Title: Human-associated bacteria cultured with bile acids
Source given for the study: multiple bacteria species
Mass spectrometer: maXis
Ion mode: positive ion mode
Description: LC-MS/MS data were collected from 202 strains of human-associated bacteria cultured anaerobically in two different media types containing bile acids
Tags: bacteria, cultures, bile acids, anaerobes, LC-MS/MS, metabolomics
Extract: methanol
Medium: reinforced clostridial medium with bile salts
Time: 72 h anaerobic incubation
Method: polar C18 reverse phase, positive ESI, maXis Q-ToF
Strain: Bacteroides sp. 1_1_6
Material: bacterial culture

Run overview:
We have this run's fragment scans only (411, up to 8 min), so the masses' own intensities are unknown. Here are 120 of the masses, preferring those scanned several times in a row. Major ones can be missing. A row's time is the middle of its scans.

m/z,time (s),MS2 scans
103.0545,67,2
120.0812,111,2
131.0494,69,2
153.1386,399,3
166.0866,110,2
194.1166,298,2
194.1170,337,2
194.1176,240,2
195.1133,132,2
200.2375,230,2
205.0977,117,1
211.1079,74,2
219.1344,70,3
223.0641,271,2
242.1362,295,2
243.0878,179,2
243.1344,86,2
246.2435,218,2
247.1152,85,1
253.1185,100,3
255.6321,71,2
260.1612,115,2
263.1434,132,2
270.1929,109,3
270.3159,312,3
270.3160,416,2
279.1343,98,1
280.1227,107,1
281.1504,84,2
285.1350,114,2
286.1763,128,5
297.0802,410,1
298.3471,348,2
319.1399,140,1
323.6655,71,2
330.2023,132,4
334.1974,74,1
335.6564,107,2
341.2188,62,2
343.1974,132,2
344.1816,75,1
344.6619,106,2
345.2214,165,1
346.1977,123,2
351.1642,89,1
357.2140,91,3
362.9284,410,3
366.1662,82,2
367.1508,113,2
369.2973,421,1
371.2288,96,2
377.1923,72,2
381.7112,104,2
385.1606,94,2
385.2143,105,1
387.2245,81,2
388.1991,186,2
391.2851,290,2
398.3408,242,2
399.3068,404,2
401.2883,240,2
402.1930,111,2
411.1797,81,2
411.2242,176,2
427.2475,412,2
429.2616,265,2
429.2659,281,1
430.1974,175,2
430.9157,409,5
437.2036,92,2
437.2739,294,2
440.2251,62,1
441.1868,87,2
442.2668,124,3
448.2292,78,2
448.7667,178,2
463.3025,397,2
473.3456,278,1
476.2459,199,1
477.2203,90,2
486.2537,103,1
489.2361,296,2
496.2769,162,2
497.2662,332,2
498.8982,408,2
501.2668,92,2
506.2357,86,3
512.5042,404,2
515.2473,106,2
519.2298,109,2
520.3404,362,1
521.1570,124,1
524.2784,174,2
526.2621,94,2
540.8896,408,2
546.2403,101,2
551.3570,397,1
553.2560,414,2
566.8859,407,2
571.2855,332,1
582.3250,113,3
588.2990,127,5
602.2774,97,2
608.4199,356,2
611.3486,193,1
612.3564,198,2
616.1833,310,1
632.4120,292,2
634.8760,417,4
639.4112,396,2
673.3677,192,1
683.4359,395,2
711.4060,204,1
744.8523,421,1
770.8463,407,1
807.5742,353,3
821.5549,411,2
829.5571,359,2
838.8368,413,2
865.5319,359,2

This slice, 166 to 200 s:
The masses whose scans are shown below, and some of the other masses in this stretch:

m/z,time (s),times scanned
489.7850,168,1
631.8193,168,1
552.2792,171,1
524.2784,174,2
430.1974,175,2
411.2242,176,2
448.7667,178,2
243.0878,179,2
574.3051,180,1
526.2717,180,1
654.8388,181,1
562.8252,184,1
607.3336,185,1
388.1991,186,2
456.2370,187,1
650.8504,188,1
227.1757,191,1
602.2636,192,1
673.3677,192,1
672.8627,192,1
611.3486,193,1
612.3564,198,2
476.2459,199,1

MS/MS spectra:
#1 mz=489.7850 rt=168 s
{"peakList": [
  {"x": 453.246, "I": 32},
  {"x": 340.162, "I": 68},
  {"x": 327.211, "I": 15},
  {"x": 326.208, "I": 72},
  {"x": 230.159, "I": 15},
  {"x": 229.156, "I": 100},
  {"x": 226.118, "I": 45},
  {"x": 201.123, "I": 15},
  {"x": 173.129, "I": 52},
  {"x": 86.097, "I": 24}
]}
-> By mass alone: 86.097 C5H12N+. Formula: undetermined. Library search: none.

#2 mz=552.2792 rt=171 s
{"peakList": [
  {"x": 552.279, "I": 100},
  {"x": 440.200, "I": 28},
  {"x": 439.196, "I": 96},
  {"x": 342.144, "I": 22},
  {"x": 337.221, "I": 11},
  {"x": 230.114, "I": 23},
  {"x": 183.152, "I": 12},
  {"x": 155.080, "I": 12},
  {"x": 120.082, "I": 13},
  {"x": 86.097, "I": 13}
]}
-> Tentatively CCC(C)C(NC(=O)C1CCCN1C(=O)C(Cc1ccccc1)NC(=O)C1CCCN1C(=O)CN)C(=O)O or a related isomer (C27H39N5O6, [M+Na]+). (p = 0.51).
Ranked candidates for C27H39N5O6 [M+Na]+: CCC(C)C(NC(=O)C1CCCN1C(=O)C(Cc1ccccc1)NC(=O)C1CCCN1C(=O)CN)C(=O)O (0.11); CC(C)CC(NC(=O)C1CCCN1C(=O)C(Cc1ccccc1)NC(=O)C1CCCN1C(=O)CN)C(=O)O (0.05); not listed (0.84)
Peak assignments: 86.097: C5H12N+; 120.082: C8H10N+; 155.080: C5H12N2NaO2+; 230.114: C9H16N3O4+; 337.221: C15H30N4NaO3+; 552.279: C27H39N5NaO6+ (precursor)

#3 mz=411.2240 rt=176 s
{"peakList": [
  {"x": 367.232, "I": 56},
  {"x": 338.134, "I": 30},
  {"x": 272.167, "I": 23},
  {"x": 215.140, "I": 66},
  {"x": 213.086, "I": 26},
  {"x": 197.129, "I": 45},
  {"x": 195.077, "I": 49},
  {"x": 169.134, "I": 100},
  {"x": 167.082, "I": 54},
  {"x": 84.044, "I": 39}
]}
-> Best ion formula, uncertain: C19H31N4O6+. A better scan would help confirm this. (p = 0.77).
Peak assignments: 84.044: C4H6NO+; 167.082: C8H11N2O2+; 169.134: C9H17N2O+; 195.077: C9H11N2O3+; 197.129: C10H17N2O2+; 213.086: C9H13N2O4+; 215.140: C10H19N2O3+; 338.134: C15H20N3O6+

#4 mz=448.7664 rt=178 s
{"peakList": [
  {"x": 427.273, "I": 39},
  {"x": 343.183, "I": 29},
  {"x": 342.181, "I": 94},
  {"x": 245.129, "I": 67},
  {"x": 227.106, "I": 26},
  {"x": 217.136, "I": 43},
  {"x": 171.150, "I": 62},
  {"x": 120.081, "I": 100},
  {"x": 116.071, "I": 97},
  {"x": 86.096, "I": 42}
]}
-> By mass alone: 171.150 C9H19N2O+, 120.081 C8H10N+, 116.071 C5H10NO2+, 86.096 C5H12N+. Formula: undetermined. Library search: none.

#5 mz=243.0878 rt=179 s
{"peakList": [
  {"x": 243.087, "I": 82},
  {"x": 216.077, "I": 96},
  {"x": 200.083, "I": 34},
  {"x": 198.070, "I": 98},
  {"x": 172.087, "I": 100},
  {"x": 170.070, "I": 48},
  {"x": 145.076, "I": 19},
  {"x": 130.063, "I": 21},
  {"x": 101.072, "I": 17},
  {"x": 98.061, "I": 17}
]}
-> Likely lumichrome, Cc1cc2nc3[nH]c(=O)[nH]c(=O)c3nc2cc1C (C12H10N4O2, [M+H]+).

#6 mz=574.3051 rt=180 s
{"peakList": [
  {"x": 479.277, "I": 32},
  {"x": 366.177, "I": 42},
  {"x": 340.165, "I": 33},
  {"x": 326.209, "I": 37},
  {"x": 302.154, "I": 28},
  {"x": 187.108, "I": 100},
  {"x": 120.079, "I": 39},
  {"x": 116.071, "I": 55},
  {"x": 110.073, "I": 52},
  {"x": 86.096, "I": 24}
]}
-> Best ion formula, uncertain: C25H44N5O10+. This spectrum alone may not be enough to confirm it. (p = 0.61).
Peak assignments: 86.096: C5H12N+; 116.071: C5H10NO2+; 187.108: C8H15N2O3+; 302.154: C21H20NO+; 326.209: C16H28N3O4+; 340.165: C16H24N2O6+•; 479.277: C23H37N5O6+•

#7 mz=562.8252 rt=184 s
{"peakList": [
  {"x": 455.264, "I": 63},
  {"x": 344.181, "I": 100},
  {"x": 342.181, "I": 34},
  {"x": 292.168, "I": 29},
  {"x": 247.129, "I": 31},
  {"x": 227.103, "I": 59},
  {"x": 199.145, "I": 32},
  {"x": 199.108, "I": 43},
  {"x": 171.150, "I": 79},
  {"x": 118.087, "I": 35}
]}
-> By mass alone: 171.150 C9H19N2O+, 118.087 C5H12NO2+. Formula: undetermined. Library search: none.

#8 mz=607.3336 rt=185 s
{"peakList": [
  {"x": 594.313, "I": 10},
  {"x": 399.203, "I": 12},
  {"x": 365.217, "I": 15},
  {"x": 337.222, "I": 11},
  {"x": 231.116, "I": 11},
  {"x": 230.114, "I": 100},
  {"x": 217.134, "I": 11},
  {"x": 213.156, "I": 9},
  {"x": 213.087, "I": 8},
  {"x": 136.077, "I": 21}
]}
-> By mass alone: 136.077 C8H10NO+. Formula: undetermined. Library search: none.

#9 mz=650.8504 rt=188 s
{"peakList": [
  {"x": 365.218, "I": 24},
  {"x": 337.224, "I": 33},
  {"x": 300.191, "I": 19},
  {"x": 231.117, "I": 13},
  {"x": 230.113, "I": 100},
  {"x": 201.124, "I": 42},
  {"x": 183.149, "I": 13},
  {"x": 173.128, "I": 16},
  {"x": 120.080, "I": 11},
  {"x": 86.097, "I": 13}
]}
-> By mass alone: 120.080 C8H10N+, 86.097 C5H12N+. Formula: undetermined. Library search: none.

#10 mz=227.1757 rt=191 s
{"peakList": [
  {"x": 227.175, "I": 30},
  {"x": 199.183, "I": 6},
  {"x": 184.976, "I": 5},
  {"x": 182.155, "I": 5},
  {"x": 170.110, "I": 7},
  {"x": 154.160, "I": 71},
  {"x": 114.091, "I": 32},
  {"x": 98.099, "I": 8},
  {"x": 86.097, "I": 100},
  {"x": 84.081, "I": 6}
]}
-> Ion formula C12H23N2O2+; adduct and structure open. A better scan would help confirm this. (p = 0.97).
Peak assignments: 84.081: C5H10N+; 86.097: C5H12N+; 114.091: C6H12NO+; 154.160: C10H20N+; 227.175: C12H23N2O2+ (precursor)

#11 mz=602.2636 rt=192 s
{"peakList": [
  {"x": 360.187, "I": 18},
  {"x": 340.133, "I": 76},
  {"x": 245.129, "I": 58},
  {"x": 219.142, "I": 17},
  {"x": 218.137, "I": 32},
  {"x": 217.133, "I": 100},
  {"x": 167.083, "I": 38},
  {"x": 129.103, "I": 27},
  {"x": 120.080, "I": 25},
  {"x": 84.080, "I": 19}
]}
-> Ion C29H40N5O7S+, likely [M+H]+ of C29H39N5O7S; structure open. A better scan would help confirm this. (p = 0.90).
Ranked candidates for C29H39N5O7S [M+H]+: CSCCC(NC(=O)C1CCC(=O)N1)C(=O)N1CCCC1C(=O)NC(Cc1ccccc1)C(=O)N1CCCC1C(=O)O (in silico) (0.18); not listed (0.82)
Peak assignments: 84.080: C5H10N+; 129.103: C6H13N2O+; 217.133: C13H17N2O+; 219.142: C11H23O2S+; 245.129: C14H17N2O2+; 340.133: C15H22N3O4S+

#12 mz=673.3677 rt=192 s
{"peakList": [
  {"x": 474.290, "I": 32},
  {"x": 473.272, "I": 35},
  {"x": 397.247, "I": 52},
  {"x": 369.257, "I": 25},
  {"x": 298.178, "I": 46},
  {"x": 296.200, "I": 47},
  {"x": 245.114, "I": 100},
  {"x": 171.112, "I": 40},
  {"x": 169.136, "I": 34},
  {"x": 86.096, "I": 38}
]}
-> By mass alone: 86.096 C5H12N+. Formula: undetermined. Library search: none.

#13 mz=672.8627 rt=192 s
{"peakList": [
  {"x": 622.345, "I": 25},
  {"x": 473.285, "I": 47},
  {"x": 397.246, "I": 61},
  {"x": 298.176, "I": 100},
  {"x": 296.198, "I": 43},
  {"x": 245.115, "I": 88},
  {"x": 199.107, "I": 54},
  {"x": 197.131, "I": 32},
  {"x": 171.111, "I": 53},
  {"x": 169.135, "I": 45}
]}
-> Formula: undetermined. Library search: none.

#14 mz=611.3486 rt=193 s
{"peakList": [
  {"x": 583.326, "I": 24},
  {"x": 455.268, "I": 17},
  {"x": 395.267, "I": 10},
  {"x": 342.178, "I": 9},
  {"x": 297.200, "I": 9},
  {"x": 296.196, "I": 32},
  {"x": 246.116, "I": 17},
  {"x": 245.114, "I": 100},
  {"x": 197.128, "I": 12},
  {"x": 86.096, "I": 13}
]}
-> By mass alone: 86.096 C5H12N+. Formula: undetermined. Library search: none.

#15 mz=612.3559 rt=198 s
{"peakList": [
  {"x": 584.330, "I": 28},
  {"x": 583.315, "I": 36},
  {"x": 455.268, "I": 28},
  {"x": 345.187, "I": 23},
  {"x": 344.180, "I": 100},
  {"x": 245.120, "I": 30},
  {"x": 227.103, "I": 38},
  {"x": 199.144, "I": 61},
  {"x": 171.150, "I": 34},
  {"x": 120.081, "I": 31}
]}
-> By mass alone: 120.081 C8H10N+. Formula: undetermined. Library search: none.

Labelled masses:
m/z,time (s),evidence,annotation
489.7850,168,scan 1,unknown
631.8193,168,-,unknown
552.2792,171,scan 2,"tentatively CCC(C)C(NC(=O)C1CCCN1C(=O)C(Cc1ccccc1)NC(=O)C1CCCN1C(=O)CN)C(=O)O or an isomer, C27H39N5O6 [M+Na]+"
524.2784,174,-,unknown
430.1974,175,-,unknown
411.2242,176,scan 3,tentatively C19H31N4O6+
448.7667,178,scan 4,unknown
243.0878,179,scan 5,"likely lumichrome, C12H10N4O2 [M+H]+"
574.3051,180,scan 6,tentatively C25H44N5O10+
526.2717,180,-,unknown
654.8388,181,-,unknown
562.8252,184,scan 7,unknown
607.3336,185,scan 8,unknown
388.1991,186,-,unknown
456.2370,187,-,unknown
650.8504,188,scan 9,unknown
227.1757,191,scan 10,probably C12H23N2O2+
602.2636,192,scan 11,probably C29H39N5O7S [M+H]+
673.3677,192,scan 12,unknown
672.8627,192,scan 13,unknown
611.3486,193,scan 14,unknown
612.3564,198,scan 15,unknown
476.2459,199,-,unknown